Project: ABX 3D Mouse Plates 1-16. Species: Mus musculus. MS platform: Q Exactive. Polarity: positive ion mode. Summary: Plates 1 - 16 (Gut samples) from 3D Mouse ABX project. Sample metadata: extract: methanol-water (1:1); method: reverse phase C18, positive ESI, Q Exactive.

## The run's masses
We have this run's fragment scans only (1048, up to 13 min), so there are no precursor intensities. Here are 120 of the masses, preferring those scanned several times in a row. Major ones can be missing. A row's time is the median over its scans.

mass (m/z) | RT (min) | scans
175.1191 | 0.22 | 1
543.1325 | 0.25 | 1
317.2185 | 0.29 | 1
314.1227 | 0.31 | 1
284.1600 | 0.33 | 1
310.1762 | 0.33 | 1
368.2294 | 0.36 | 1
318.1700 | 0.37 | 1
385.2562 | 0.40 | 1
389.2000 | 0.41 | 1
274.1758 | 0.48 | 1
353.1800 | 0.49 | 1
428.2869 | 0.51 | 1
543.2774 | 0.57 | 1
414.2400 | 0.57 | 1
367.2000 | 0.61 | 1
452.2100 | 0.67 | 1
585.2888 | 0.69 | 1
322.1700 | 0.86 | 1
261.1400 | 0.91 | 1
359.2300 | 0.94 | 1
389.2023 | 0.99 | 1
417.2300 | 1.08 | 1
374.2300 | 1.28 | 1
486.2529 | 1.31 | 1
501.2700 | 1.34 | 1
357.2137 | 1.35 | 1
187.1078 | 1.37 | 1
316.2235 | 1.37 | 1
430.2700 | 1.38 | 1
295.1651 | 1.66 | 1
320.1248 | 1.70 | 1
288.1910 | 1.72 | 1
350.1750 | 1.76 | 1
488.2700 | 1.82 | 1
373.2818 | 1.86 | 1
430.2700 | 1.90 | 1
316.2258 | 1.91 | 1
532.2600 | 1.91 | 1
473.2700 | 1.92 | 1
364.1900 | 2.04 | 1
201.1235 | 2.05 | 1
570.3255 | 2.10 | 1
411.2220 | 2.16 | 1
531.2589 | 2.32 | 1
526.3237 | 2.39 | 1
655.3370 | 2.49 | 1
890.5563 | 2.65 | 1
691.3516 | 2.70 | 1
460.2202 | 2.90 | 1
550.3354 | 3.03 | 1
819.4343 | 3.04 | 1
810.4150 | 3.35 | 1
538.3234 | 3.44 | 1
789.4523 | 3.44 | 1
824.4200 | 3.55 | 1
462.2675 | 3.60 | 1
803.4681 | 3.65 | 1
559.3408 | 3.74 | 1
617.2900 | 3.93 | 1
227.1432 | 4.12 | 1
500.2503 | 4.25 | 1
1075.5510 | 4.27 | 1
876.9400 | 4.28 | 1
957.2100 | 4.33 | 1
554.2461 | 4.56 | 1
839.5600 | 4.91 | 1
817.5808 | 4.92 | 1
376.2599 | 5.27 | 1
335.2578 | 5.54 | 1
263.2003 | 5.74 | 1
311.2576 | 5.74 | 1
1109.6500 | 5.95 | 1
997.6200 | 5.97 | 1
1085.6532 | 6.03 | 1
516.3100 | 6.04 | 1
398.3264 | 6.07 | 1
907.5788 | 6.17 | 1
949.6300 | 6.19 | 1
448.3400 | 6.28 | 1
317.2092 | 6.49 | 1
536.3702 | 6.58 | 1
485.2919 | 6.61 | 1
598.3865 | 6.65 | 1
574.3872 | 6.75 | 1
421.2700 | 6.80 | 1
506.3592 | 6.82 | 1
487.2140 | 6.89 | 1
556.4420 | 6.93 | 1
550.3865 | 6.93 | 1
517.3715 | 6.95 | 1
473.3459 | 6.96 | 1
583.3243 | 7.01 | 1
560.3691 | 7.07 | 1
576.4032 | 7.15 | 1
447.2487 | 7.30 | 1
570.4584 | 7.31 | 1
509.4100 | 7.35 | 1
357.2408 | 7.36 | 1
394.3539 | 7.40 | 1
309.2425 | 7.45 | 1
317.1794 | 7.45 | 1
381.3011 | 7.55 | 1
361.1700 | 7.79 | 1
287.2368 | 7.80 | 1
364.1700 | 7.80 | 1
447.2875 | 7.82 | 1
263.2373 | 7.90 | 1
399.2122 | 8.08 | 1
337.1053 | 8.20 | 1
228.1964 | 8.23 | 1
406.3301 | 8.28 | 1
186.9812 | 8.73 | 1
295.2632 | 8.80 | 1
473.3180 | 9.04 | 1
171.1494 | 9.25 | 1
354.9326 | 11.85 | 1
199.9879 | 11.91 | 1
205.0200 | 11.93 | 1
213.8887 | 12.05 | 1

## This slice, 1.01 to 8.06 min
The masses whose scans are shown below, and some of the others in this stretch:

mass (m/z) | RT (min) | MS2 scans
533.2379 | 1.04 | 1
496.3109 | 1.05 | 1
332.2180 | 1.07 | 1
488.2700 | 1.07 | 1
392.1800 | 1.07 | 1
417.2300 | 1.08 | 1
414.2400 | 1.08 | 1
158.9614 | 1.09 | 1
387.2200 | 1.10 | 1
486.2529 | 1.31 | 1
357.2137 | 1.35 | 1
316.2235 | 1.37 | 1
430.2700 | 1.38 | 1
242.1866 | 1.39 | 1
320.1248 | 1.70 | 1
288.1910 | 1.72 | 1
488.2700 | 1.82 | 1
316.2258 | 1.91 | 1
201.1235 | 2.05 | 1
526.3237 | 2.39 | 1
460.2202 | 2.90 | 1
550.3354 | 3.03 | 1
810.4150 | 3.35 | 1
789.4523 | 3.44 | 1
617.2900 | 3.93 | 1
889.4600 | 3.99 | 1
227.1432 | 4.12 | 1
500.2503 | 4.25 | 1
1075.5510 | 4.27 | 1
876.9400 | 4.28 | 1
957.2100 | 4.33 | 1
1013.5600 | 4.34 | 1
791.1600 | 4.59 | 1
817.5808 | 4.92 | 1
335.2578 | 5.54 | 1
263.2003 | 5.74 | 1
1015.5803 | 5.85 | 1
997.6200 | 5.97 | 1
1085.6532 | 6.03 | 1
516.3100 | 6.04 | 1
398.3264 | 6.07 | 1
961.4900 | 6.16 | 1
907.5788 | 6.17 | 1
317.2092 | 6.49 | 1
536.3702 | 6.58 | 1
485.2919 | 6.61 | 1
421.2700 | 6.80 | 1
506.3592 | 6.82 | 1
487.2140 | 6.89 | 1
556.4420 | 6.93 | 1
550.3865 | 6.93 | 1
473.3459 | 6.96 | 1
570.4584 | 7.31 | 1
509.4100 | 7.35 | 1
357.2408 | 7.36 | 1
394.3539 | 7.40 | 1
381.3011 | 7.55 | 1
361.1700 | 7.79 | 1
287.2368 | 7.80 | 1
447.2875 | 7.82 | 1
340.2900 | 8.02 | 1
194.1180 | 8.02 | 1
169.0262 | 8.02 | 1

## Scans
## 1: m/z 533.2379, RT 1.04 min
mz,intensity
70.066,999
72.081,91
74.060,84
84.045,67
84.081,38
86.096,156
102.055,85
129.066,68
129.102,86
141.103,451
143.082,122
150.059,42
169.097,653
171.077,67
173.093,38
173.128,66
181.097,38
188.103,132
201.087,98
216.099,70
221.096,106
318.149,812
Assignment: Ion C21H37N6O8S+, likely [M+H]+ of C21H36N6O8S; structure open.
Candidates for C21H36N6O8S [M+H]+, with the chance of each:
  CSCCC(NC(=O)C(C)NC(=O)C1CCCN1C(=O)C(NC(=O)C(N)CC(N)=O)C(C)O)C(=O)O (in silico) (0.11)
  other (0.89)
Assigned peaks:
  318.149 C13H24N3O4S+
  201.087 C8H13N2O4+
  188.103 C7H14N3O3+
  173.128 C8H17N2O2+
  171.077 C7H11N2O3+
  169.097 C8H13N2O2+
  150.059 C5H12NO2S+
  143.082 C6H11N2O2+
  141.103 C7H13N2O+
  129.066 C5H9N2O2+
  102.055 C4H8NO2+
  86.096 C5H12N+
  84.045 C4H6NO+
  74.060 C3H8NO+
  72.081 C4H10N+
  70.066 C4H8N+

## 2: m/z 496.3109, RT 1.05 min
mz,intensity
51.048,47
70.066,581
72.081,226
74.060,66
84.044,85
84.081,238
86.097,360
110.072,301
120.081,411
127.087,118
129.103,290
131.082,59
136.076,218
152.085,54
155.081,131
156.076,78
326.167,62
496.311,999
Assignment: Ion C22H43N5NaO6+, likely [M+Na]+ of C22H43N5O6; structure open. Class: Polypeptides. This ion alone may not settle the call.
Assigned peaks:
  496.311 precursor
  155.081 C7H11N2O2+
  136.076 C8H10NO+
  131.082 C5H11N2O2+
  127.087 C6H11N2O+
  120.081 C8H10N+
  110.072 C5H8N3+
  86.097 C5H12N+
  84.081 C5H10N+
  84.044 C4H6NO+
  74.060 C3H8NO+
  72.081 C4H10N+
  70.066 C4H8N+

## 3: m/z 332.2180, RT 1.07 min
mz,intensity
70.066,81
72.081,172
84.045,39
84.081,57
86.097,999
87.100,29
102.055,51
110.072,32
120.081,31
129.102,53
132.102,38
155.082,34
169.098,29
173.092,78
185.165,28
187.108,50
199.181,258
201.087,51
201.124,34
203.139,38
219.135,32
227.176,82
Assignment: Ion C15H30N3O5+, likely [M+H]+ of C15H29N3O5; structure open.
Candidates for C15H29N3O5 [M+H]+, with the chance of each:
  Ile-Ile-Ser, CCC(C)C(N)C(=O)NC(C(=O)NC(CO)C(=O)O)C(C)CC (0.09)
  Ile-Leu-Ser, CCC(C)C(N)C(=O)NC(CC(C)C)C(=O)NC(CO)C(=O)O (0.08)
  Leu-Ile-Ser, CCC(C)C(NC(=O)C(N)CC(C)C)C(=O)NC(CO)C(=O)O (0.07)
  Leu-Leu-Ser, CC(C)CC(N)C(=O)NC(CC(C)C)C(=O)NC(CO)C(=O)O (0.05)
  other (0.71)
Assigned peaks:
  227.176 C12H23N2O2+ loss of C3H7NO3
  201.087 C8H13N2O4+ loss of C7H17NO
  199.181 C11H23N2O+ loss of C4H7NO4
  187.108 C8H15N2O3+ loss of C7H15NO2
  173.092 C7H13N2O3+ loss of C8H17NO2
  102.055 C4H8NO2+
  86.097 C5H12N+
  84.081 C5H10N+
  72.081 C4H10N+
  70.066 C4H8N+

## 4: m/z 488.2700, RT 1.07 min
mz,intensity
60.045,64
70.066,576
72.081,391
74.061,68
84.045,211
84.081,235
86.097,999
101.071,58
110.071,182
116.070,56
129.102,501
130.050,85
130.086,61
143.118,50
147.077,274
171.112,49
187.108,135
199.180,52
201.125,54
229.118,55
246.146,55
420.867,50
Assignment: Tentative composition C21H38N5O8+.
Assigned peaks:
  246.146 C10H20N3O4+
  229.118 C10H17N2O4+
  199.180 C11H23N2O+
  187.108 C8H15N2O3+
  147.077 C5H11N2O3+
  143.118 C7H15N2O+
  130.086 C6H12NO2+
  130.050 C5H8NO3+
  116.070 C5H10NO2+
  110.071 C5H8N3+
  101.071 C4H9N2O+
  86.097 C5H12N+
  84.081 C5H10N+
  84.045 C4H6NO+
  74.061 C3H8NO+
  72.081 C4H10N+
  70.066 C4H8N+
  60.045 C2H6NO+

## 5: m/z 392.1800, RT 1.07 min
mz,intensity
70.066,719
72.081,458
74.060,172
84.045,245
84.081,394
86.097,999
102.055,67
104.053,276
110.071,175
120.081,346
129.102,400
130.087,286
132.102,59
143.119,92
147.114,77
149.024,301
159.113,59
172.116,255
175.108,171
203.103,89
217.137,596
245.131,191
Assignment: Low-mass fragments fit 159.113 C7H15N2O2+, 147.114 C6H15N2O2+, 143.119 C7H15N2O+, 132.102 C6H14NO2+, 130.087 C6H12NO2+, 120.081 C8H10N+, 110.071 C5H8N3+, 102.055 C4H8NO2+, 86.097 C5H12N+, 84.081 C5H10N+, 84.045 C4H6NO+, 74.060 C3H8NO+, 72.081 C4H10N+, 70.066 C4H8N+.

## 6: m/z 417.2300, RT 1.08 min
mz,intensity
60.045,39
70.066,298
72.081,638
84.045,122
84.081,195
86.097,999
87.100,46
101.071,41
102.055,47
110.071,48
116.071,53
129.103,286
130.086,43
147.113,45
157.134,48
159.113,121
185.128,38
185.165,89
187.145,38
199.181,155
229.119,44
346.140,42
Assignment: Low-mass fragments fit 159.113 C7H15N2O2+, 116.071 C5H10NO2+, 86.097 C5H12N+, 84.081 C5H10N+, 84.045 C4H6NO+, 72.081 C4H10N+, 70.066 C4H8N+. Ranked ion formulas (unconfirmed): C23H34N2O3P+ 0.43.

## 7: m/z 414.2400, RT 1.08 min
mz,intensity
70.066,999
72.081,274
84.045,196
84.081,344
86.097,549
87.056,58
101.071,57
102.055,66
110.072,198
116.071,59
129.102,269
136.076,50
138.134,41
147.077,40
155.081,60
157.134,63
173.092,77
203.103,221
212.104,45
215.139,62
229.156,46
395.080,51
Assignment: Low-mass fragments fit 173.092 C7H13N2O3+, 157.134 C8H17N2O+, 116.071 C5H10NO2+, 110.072 C5H8N3+, 102.055 C4H8NO2+, 101.071 C4H9N2O+, 87.056 C3H7N2O+, 86.097 C5H12N+, 84.081 C5H10N+, 84.045 C4H6NO+, 72.081 C4H10N+, 70.066 C4H8N+. Ranked ion formulas (unconfirmed): C23H32N3O4+ 0.11.

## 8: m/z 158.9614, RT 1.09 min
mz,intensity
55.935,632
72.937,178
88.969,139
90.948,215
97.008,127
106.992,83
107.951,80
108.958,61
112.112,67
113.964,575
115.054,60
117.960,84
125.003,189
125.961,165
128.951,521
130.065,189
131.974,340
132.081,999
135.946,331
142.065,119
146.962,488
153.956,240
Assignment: Reads as salt cluster ion.

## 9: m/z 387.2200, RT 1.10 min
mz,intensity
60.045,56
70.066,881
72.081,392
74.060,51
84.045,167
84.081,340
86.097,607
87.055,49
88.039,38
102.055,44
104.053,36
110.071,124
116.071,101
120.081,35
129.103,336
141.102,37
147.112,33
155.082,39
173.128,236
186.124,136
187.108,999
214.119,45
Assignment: Low-mass fragments fit 116.071 C5H10NO2+, 110.071 C5H8N3+, 86.097 C5H12N+, 84.081 C5H10N+, 84.045 C4H6NO+, 74.060 C3H8NO+, 72.081 C4H10N+, 70.066 C4H8N+, 60.045 C2H6NO+.

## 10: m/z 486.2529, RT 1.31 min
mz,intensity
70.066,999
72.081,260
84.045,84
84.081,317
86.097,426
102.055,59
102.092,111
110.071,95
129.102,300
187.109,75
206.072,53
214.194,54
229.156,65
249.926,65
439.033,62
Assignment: Ion C21H36N5O8+, likely [M+H]+ of C21H35N5O8; structure open.
Assigned peaks:
  229.156 C11H21N2O3+
  206.072 C13H8N3+
  187.109 C8H15N2O3+
  110.071 C5H8N3+
  102.092 C5H12NO+
  102.055 C4H8NO2+
  86.097 C5H12N+
  84.081 C5H10N+
  84.045 C4H6NO+
  72.081 C4H10N+
  70.066 C4H8N+

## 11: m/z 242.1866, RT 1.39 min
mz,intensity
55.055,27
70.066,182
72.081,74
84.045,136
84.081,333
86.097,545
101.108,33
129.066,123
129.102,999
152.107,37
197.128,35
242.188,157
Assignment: Tentatively isoleucyl-lysine, CCC(C)C(N)C(=O)NC(CCCCN)C(=O)O or a related isomer (C12H25N3O3, [M+H-H2O]+).
Candidates, with the chance of each:
  isoleucyl-lysine, CCC(C)C(N)C(=O)NC(CCCCN)C(=O)O as [M+H-H2O]+ (0.09)
  3-(4-aminobutyl)-6-(2-methylpropyl)piperazine-2,5-dione, CC(C)CC1NC(=O)C(CCCCN)NC1=O as [M+H]+ (0.08)
  other (0.83)
Assigned peaks:
  242.188 precursor
  129.066 C5H9N2O2+ loss of C7H15N
  86.097 C5H12N+ loss of C7H12N2O2
  84.081 C5H10N+ loss of C7H14N2O2
  84.045 C4H6NO+ loss of C8H18N2O
  72.081 C4H10N+ loss of C8H14N2O2
  70.066 C4H8N+ loss of C8H16N2O2

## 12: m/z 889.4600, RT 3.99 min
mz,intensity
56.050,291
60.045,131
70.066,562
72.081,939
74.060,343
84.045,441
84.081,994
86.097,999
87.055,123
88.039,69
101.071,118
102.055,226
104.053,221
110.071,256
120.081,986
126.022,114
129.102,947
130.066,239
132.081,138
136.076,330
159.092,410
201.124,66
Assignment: Low-mass fragments fit 159.092 C10H11N2+, 136.076 C8H10NO+, 132.081 C9H10N+, 130.066 C9H8N+, 120.081 C8H10N+, 110.071 C5H8N3+, 102.055 C4H8NO2+, 101.071 C4H9N2O+, 88.039 C3H6NO2+, 87.055 C3H7N2O+, 86.097 C5H12N+, 84.081 C5H10N+, 84.045 C4H6NO+, 74.060 C3H8NO+, 72.081 C4H10N+, 70.066 C4H8N+, 60.045 C2H6NO+, 56.050 C3H6N+.

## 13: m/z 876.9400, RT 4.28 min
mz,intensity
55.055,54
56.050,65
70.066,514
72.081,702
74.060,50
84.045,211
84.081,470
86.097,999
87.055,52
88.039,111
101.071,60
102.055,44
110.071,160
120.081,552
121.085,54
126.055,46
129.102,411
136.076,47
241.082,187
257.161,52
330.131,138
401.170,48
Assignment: Low-mass fragments fit 120.081 C8H10N+, 110.071 C5H8N3+, 101.071 C4H9N2O+, 88.039 C3H6NO2+, 87.055 C3H7N2O+, 86.097 C5H12N+, 84.081 C5H10N+, 84.045 C4H6NO+, 74.060 C3H8NO+, 72.081 C4H10N+, 70.066 C4H8N+, 56.050 C3H6N+, 55.055 C4H7+.

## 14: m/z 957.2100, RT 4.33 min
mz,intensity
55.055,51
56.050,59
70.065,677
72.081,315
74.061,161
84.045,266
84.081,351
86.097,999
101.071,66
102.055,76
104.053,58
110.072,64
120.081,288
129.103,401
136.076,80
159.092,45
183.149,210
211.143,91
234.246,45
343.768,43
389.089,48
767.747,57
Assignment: Low-mass fragments fit 136.076 C8H10NO+, 120.081 C8H10N+, 110.072 C5H8N3+, 102.055 C4H8NO2+, 101.071 C4H9N2O+, 86.097 C5H12N+, 84.081 C5H10N+, 84.045 C4H6NO+, 74.061 C3H8NO+, 72.081 C4H10N+, 70.065 C4H8N+, 56.050 C3H6N+, 55.055 C4H7+.

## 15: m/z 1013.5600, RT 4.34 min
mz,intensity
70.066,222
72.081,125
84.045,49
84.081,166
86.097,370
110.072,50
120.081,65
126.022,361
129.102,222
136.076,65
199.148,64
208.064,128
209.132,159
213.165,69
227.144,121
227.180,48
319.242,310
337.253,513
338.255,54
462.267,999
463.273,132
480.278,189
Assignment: Low-mass fragments fit 136.076 C8H10NO+, 120.081 C8H10N+, 110.072 C5H8N3+, 86.097 C5H12N+, 84.081 C5H10N+, 72.081 C4H10N+, 70.066 C4H8N+.

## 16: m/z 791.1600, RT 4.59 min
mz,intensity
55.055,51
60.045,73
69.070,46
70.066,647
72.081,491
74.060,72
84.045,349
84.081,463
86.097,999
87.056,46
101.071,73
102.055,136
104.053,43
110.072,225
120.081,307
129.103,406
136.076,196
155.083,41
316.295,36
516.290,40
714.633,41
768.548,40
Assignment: Low-mass fragments fit 136.076 C8H10NO+, 120.081 C8H10N+, 110.072 C5H8N3+, 102.055 C4H8NO2+, 101.071 C4H9N2O+, 86.097 C5H12N+, 84.081 C5H10N+, 84.045 C4H6NO+, 74.060 C3H8NO+, 72.081 C4H10N+, 70.066 C4H8N+, 60.045 C2H6NO+, 55.055 C4H7+.

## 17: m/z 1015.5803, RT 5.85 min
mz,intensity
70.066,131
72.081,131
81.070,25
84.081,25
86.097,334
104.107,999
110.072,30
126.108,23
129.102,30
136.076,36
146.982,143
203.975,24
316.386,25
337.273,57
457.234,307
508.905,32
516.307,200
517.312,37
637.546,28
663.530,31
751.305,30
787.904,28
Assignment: Low-mass fragments fit 104.107 C5H14NO+, 86.097 C5H12N+, 72.081 C4H10N+, 70.066 C4H8N+.

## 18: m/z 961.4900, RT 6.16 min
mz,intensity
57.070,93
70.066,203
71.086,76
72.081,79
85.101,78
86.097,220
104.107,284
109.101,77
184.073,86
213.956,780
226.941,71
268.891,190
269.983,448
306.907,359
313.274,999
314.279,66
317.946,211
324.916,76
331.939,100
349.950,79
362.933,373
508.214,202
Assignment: Low-mass fragments fit 109.101 C8H13+, 104.107 C5H14NO+, 86.097 C5H12N+, 85.101 C6H13+, 72.081 C4H10N+, 71.086 C5H11+, 70.066 C4H8N+, 57.070 C4H9+.

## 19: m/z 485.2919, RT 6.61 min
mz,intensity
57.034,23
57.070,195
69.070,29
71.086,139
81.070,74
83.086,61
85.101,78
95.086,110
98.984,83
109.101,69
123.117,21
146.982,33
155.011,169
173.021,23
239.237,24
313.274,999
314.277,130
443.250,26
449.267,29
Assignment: Low-mass fragments fit 109.101 C8H13+, 95.086 C7H11+, 85.101 C6H13+, 83.086 C6H11+, 81.070 C6H9+, 71.086 C5H11+, 57.070 C4H9+.

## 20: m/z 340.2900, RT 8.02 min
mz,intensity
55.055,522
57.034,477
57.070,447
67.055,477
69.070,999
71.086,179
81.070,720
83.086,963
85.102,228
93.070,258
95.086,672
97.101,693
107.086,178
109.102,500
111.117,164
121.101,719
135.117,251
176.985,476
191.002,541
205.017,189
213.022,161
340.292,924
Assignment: Low-mass fragments fit 135.117 C10H15+, 121.101 C9H13+, 111.117 C8H15+, 109.102 C8H13+, 107.086 C8H11+, 97.101 C7H13+, 95.086 C7H11+, 93.070 C7H9+, 85.102 C6H13+, 83.086 C6H11+, 81.070 C6H9+, 71.086 C5H11+, 69.070 C5H9+, 67.055 C5H7+, 57.070 C4H9+, 57.034 C3H5O+, 55.055 C4H7+.

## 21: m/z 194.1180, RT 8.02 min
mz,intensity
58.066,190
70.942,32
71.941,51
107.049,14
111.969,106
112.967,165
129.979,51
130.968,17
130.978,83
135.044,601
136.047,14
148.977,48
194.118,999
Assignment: Ion C11H16NO2+, likely [M]+ of C11H16NO2; structure open.
Candidates for C11H16NO2 [M]+, with the chance of each:
  (4-carboxyphenyl)methyl-trimethylazanium, C[N+](C)(C)Cc1ccc(C(=O)O)cc1 (0.51)
  other (0.49)
Assigned peaks:
  194.118 precursor
  135.044 C8H7O2+ loss of C3H9N
  58.066 C3H8N+ loss of C8H8O2

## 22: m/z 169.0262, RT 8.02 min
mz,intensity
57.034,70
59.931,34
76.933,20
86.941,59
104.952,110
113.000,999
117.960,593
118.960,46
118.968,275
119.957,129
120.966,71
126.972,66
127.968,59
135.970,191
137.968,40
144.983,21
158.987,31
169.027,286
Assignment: The ion is C4H10O5P+. A better scan would help confirm this. Much of the strong signal is not assigned to this ion.

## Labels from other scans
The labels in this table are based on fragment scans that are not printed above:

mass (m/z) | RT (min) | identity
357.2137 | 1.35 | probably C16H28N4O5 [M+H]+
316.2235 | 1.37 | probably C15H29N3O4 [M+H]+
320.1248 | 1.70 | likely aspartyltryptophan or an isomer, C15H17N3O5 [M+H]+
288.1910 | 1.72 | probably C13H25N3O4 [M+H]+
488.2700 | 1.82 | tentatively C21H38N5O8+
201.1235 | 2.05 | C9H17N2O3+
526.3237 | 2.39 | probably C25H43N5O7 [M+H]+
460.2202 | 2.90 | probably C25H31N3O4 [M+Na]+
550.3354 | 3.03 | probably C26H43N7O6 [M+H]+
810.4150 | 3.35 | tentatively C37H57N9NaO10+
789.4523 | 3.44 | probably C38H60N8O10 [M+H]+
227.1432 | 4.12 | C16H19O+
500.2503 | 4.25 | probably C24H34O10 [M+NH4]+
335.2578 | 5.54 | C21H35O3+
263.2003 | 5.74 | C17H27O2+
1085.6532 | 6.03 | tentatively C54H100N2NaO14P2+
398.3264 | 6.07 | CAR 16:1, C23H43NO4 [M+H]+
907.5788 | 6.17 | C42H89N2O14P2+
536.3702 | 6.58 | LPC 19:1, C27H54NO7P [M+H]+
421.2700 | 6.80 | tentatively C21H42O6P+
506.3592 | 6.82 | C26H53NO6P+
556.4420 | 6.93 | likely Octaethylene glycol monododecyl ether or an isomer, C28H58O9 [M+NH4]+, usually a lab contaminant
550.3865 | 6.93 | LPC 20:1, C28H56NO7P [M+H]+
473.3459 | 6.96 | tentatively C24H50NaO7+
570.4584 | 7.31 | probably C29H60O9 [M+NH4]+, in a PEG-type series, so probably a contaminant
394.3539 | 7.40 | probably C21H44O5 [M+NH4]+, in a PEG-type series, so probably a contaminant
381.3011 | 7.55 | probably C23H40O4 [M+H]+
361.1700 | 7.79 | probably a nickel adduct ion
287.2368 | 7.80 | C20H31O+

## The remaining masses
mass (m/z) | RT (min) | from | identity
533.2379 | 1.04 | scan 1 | probably C21H36N6O8S [M+H]+
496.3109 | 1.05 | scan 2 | probably C22H43N5O6 [M+Na]+
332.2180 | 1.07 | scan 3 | probably C15H29N3O5 [M+H]+
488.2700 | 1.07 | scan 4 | tentatively C21H38N5O8+
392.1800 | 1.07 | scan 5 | unknown
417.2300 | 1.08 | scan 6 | unknown
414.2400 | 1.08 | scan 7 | unknown
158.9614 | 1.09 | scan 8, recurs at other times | probably a salt cluster ion (perhaps background, or a peak's tail)
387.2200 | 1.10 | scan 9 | unknown
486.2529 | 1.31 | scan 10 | probably C21H35N5O8 [M+H]+
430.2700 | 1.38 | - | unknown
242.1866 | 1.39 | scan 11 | tentatively isoleucyl-lysine or an isomer, C12H25N3O3 [M+H-H2O]+
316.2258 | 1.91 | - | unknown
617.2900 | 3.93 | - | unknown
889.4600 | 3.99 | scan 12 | unknown
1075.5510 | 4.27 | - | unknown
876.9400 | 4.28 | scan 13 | unknown
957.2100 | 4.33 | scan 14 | unknown
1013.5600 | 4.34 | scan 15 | unknown
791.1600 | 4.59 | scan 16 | unknown
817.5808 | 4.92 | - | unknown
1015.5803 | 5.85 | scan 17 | unknown
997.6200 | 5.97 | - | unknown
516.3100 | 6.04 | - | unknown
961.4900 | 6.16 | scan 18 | unknown
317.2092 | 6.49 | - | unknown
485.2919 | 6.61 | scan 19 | unknown
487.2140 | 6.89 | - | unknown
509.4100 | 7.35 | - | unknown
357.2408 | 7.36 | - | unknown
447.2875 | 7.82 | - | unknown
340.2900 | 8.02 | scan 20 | unknown
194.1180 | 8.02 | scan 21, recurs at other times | probably C11H16NO2 [M]+ (perhaps background, or a peak's tail)
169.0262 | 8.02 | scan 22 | probably C4H10O5P+ (the spectrum may be mixed)